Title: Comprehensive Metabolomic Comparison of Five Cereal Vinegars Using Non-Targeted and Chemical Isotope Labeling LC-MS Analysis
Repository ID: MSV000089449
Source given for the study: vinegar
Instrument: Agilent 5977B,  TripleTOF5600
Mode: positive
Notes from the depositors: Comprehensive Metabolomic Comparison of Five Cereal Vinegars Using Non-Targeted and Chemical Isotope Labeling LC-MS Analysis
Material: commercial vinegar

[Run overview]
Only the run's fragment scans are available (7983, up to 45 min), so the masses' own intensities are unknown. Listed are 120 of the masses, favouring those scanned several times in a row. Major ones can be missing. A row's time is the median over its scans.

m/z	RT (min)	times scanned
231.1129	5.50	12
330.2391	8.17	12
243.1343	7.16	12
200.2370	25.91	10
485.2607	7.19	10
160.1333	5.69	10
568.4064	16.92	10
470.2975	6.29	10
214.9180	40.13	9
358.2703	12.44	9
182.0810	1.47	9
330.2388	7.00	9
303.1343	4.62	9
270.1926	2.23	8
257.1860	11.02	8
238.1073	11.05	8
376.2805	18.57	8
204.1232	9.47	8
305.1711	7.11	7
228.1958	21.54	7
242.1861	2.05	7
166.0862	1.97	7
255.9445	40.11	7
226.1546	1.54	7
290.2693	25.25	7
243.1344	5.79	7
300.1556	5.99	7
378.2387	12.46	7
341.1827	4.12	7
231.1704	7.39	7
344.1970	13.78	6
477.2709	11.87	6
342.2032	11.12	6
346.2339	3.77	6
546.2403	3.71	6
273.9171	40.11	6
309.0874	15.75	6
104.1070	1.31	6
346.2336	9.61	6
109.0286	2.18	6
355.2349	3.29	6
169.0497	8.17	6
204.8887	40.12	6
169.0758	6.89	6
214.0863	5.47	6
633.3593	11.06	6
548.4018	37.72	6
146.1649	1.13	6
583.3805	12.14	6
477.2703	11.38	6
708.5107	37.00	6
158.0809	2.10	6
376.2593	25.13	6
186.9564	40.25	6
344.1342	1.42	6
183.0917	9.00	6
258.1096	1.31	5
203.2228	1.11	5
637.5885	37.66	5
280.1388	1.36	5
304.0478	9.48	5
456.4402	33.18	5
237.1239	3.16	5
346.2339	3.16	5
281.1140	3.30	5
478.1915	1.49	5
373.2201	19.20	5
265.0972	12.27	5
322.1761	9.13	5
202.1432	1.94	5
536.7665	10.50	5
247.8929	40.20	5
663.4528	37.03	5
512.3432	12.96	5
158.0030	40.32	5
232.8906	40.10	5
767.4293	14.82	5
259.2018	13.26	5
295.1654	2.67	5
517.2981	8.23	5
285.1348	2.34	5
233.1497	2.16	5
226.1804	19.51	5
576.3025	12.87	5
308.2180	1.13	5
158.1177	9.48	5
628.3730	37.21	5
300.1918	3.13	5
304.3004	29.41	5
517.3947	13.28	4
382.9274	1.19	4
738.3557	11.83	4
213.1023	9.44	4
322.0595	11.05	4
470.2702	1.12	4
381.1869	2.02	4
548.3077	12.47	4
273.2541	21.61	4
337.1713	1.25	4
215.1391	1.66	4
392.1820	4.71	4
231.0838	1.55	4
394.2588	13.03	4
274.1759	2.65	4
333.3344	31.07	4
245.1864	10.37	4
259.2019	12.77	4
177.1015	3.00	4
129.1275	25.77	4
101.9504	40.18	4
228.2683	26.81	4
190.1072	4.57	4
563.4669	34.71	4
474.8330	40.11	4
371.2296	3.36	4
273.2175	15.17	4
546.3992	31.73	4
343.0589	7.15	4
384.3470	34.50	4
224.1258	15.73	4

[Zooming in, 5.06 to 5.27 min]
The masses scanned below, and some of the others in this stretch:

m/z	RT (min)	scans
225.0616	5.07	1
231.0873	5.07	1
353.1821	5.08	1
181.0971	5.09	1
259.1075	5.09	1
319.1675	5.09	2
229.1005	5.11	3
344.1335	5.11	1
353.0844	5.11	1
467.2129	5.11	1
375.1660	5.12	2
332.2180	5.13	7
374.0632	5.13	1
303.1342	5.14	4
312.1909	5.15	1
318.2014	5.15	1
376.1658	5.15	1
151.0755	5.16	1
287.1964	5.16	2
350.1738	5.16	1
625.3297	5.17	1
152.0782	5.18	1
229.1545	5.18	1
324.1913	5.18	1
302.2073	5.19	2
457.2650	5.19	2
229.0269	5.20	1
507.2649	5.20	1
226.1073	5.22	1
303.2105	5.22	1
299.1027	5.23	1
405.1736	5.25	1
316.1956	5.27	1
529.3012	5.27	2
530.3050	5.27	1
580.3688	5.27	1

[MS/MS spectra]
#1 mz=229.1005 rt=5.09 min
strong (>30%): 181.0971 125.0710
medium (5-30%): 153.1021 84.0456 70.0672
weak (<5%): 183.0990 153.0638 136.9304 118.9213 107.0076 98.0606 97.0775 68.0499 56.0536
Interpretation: [M+H]+ of C10H16N2O2S; a weak lead is cyclo(methionylpropyl), CSCCC1NC(=O)C2CCCN2C1=O or something close to it. Estimated probability 0.59.
Assigned peaks: 84.0456 = C4H6NO+; 125.0710 = C6H9N2O+; 153.1021 = C8H13N2O+ (C2H4OS lost); 181.0971 = C9H13N2O2+ (CH4S lost)

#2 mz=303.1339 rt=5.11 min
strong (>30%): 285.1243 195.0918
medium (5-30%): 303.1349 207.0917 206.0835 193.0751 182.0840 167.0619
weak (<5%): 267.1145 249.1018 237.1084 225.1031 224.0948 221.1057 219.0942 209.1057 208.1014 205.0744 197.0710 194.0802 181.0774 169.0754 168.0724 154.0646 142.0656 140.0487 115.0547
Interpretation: Tentatively Aspergillspin B, OCC(O)C(O)CC(O)c1nccc2c1[nH]c1ccccc12 (C16H18N2O4, [M+H]+). Estimated probability 0.60. Likely class: Harmala alkaloids.
Chance of each structure for C16H18N2O4 [M+H]+: 60% Aspergillspin B, OCC(O)C(O)CC(O)c1nccc2c1[nH]c1ccccc12; 40% other
Assigned peaks: 140.0487 = C10H6N+; 167.0619 = C11H7N2+; 193.0751 = C13H9N2+; 195.0918 = C13H11N2+; 206.0835 = C14H10N2+•; 207.0917 = C14H11N2+; 225.1031 = C14H13N2O+ (C2H6O3 lost); 285.1243 = C16H17N2O3+ (H2O lost); 303.1349 = C16H19N2O4+ (precursor)

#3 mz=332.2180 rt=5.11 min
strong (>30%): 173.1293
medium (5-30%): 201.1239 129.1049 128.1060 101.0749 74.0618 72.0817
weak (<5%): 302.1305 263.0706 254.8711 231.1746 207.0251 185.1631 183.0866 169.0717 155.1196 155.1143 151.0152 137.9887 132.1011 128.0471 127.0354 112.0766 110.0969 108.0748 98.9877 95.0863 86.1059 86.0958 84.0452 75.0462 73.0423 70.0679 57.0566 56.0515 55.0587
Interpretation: C15H30N3O5+; most likely C15H29N3O5 as [M+H]+. No structure assigned. Estimated probability 0.94.
Chance of each structure for C15H29N3O5 [M+H]+: 20% Thr-Val-Leu, CC(C)CC(NC(=O)C(NC(=O)C(N)C(C)O)C(C)C)C(=O)O; 14% Thr-Val-Ile, CCC(C)C(NC(=O)C(NC(=O)C(N)C(C)O)C(C)C)C(=O)O; 66% other
Assigned peaks: 72.0817 = C4H10N+; 84.0452 = C4H6NO+; 173.1293 = C8H17N2O2+; 201.1239 = C9H17N2O3+

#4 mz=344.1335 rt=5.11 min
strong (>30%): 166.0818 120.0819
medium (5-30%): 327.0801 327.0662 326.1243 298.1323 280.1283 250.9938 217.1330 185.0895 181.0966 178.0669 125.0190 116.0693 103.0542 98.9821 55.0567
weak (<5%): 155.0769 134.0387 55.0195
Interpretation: Best ion formula, uncertain: C15H22NO8+. A better scan would help confirm this.

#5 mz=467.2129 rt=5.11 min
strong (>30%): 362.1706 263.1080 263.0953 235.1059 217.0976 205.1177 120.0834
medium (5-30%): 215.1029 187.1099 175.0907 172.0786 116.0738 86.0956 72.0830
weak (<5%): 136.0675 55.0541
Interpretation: Best ion formula, uncertain: C21H31N4O8+. Estimated probability 0.53.
Assigned peaks: 86.0956 = C5H12N+; 187.1099 = C11H13N3+•; 205.1177 = C8H17N2O4+; 215.1029 = C9H15N2O4+; 217.0976 = C12H13N2O2+; 263.1080 = C18H15O2+; 362.1706 = C18H24N3O5+

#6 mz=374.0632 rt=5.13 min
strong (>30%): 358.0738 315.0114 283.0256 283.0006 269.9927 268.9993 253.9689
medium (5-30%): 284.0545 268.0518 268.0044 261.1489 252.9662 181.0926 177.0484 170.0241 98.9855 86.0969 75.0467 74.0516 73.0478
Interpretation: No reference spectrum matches. Formula: undetermined. Precursor loses C3H9NO2 to 283.0006. Fragments with one fitting formula: 86.0969 C5H12N+. Commonly read as 86.0969 (leucine or isoleucine immonium), though other structures fit.

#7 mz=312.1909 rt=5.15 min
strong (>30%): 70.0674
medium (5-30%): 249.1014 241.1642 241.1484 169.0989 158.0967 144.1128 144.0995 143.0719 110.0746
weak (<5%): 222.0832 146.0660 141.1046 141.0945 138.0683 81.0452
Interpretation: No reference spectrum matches. Formula: undetermined. Fragments with one fitting formula: 144.1128 C6H14N3O+.

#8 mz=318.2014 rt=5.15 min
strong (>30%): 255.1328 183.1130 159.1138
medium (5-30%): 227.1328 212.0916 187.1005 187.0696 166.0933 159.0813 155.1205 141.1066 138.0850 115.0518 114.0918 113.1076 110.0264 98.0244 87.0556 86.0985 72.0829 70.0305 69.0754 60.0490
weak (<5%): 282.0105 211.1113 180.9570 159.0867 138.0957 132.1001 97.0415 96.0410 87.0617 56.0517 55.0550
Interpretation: C14H28N3O5+; most likely C14H27N3O5 as [M+H]+. No structure assigned. Estimated probability 0.92. Likely class: Carboxylic acids and derivatives. A better scan would help confirm this.
Chance of each structure for C14H27N3O5 [M+H]+: 7% Ser-Val-Leu, CC(C)CC(NC(=O)C(NC(=O)C(N)CO)C(C)C)C(=O)O; 5% Ser-Val-Ile, CCC(C)C(NC(=O)C(NC(=O)C(N)CO)C(C)C)C(=O)O; 88% other
Assigned peaks: 55.0550 = C4H7+; 87.0556 = C3H7N2O+; 98.0244 = C4H4NO2+; 113.1076 = C6H13N2+; 114.0918 = C6H12NO+; 159.0813 = C11H11O+; 159.1138 = C7H15N2O2+; 183.1130 = C9H15N2O2+; 255.1328 = C12H19N2O4+

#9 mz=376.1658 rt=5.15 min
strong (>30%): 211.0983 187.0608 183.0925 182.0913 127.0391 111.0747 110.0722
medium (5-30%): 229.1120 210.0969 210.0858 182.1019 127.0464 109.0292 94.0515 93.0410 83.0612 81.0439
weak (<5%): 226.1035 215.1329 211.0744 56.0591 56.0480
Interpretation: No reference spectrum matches. Formula: undetermined. Fragments with one fitting formula: 109.0292 C6H5O2+, 83.0612 C4H7N2+.

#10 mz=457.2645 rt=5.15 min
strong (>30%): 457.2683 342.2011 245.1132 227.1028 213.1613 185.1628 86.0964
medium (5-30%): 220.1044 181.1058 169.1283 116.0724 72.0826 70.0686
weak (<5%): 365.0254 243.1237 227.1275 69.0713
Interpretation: C21H37N4O7+; most likely C21H36N4O7 as [M+H]+. No structure assigned. Estimated probability 0.97.
Chance of each structure for C21H36N4O7 [M+H]+: 8% CC(C)CC(NC(=O)C(N)C(C)C)C(=O)NC(CCC(=O)O)C(=O)N1CCCC1C(=O)O (in silico); 5% CCC(C)C(NC(=O)C(N)C(C)C)C(=O)NC(CCC(=O)O)C(=O)N1CCCC1C(=O)O (in silico); 87% other
Assigned peaks: 86.0964 = C5H12N+; 213.1613 = C11H21N2O2+; 227.1028 = C10H15N2O4+; 245.1132 = C10H17N2O5+; 342.2011 = C16H28N3O5+; 457.2683 = C21H37N4O7+ (precursor)

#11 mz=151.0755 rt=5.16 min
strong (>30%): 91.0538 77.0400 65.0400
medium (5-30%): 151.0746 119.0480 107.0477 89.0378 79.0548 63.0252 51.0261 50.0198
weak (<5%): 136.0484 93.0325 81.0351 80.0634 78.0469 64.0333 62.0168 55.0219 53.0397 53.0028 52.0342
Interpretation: Composition C9H11O2+; not identified further.

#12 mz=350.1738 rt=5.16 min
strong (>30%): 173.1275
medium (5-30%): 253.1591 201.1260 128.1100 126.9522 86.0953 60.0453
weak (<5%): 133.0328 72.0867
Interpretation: C14H28N3O5S+; most likely C14H27N3O5S as [M+H]+. No structure assigned. Estimated probability 0.97. Likely class: Carboxylic acids and derivatives.
Chance of each structure for C14H27N3O5S [M+H]+: 11% Ser-Ile-Met, CCC(C)C(NC(=O)C(N)CO)C(=O)NC(CCSC)C(=O)O; 6% Ser-Leu-Met, CSCCC(NC(=O)C(CC(C)C)NC(=O)C(N)CO)C(=O)O; 83% other
Assigned peaks: 60.0453 = C2H6NO+; 133.0328 = C5H9O2S+; 173.1275 = C8H17N2O2+; 253.1591 = C10H25N2O3S+ (C4H3NO2 lost)

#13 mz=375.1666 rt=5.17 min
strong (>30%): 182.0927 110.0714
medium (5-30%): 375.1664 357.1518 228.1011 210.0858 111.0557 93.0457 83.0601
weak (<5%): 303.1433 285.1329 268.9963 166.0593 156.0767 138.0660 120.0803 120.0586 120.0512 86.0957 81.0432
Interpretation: C18H23N4O5+; most likely C18H22N4O5 as [M+H]+. No structure assigned. Estimated probability 0.97.
Chance of each structure for C18H22N4O5 [M+H]+: 16% CC(O)C(=O)NC(Cc1cnc[nH]1)C(=O)NC(Cc1ccccc1)C(=O)O (in silico); 84% other
Assigned peaks: 83.0601 = C4H7N2+; 93.0457 = C5H5N2+; 110.0714 = C5H8N3+; 111.0557 = C5H7N2O+; 120.0803 = C8H10N+; 182.0927 = C8H12N3O2+; 375.1664 = C18H23N4O5+ (precursor)

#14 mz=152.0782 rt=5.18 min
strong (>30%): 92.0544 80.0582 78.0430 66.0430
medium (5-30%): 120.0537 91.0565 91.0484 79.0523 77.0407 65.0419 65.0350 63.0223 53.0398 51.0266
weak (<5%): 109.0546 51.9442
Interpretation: Best ion formula, uncertain: C9H11O2+. The selected precursor is its M+1 isotope peak.

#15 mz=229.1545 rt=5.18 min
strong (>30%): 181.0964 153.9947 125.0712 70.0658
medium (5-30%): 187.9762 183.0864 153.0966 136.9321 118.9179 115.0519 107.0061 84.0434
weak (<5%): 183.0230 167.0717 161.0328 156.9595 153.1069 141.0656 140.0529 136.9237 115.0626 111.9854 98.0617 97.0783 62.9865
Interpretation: C11H21N2O3+; most likely C11H20N2O3 as [M+H]+. No structure assigned. Estimated probability 0.82.
Assigned peaks: 70.0658 = C4H8N+; 84.0434 = C4H6NO+; 125.0712 = C6H9N2O+; 141.0656 = C6H9N2O2+ (C5H12O lost); 181.0964 = C9H13N2O2+

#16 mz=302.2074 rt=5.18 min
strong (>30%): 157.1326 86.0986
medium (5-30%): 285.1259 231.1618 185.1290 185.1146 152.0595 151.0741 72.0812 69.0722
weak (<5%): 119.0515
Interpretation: Best ion formula, uncertain: C14H28N3O4+. The call may need more than this one scan.

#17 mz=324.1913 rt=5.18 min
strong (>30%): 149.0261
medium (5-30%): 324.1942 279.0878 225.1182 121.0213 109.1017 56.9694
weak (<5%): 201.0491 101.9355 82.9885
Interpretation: Best ion formula, uncertain: C14H27N3NaO4+. Another ion of the same compound would help confirm this.

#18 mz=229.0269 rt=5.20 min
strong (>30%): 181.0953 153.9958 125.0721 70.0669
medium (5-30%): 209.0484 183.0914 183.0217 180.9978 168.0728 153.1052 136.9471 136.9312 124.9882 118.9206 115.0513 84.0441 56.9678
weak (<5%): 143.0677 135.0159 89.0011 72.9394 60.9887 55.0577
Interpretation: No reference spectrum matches. Formula: undetermined. Precursor loses CH2O2 to 183.0217, C2H5NO2 to 153.9958. Fragments with one fitting formula: 125.0721 C6H9N2O+, 84.0441 C4H6NO+.

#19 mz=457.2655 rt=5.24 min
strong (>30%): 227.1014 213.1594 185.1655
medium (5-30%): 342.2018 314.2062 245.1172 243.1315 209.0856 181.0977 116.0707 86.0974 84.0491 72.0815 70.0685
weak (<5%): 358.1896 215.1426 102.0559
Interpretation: C21H37N4O7+; most likely C21H36N4O7 as [M+H]+. No structure assigned. Estimated probability 1.00.
Chance of each structure for C21H36N4O7 [M+H]+: 8% CC(C)CC(NC(=O)C(N)C(C)C)C(=O)NC(CCC(=O)O)C(=O)N1CCCC1C(=O)O (in silico); 5% CCC(C)C(NC(=O)C(N)C(C)C)C(=O)NC(CCC(=O)O)C(=O)N1CCCC1C(=O)O (in silico); 87% other
Assigned peaks: 72.0815 = C4H10N+; 86.0974 = C5H12N+; 116.0707 = C5H10NO2+; 181.0977 = C9H13N2O2+; 185.1655 = C10H21N2O+; 213.1594 = C11H21N2O2+; 227.1014 = C10H15N2O4+; 243.1315 = C6H19N4O6+; 245.1172 = C15H17O3+; 314.2062 = C15H28N3O4+; 342.2018 = C16H28N3O5+

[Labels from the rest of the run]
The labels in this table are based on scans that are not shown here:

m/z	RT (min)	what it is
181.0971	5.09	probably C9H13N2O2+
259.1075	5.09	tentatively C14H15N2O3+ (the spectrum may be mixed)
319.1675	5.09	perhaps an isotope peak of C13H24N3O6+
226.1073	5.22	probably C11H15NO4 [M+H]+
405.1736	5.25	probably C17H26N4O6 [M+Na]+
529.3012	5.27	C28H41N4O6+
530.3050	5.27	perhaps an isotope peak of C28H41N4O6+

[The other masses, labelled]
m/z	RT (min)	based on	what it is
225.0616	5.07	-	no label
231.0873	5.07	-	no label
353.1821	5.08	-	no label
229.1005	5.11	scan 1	tentatively cyclo(methionylpropyl) or an isomer, C10H16N2O2S [M+H]+
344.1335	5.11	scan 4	tentatively C15H22NO8+
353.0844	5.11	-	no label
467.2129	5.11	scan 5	tentatively C21H31N4O8+
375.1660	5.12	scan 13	probably C18H22N4O5 [M+H]+
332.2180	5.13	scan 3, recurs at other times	probably C15H29N3O5 [M+H]+ (perhaps background, or a peak's tail)
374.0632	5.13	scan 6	no label
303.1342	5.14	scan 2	tentatively Aspergillspin B, C16H18N2O4 [M+H]+
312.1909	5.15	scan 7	no label
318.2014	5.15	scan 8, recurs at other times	probably C14H27N3O5 [M+H]+ (perhaps background, or a peak's tail)
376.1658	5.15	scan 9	no label
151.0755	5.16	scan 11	probably C9H11O2+
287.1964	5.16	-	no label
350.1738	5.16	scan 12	probably C14H27N3O5S [M+H]+
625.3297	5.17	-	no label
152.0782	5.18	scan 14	perhaps an isotope peak of C9H11O2+
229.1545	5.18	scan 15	probably C11H20N2O3 [M+H]+
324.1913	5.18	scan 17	tentatively C14H27N3NaO4+
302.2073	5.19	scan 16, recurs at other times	tentatively C14H28N3O4+ (perhaps background, or a peak's tail)
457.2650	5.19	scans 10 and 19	probably C21H36N4O7 [M+H]+
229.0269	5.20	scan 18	no label
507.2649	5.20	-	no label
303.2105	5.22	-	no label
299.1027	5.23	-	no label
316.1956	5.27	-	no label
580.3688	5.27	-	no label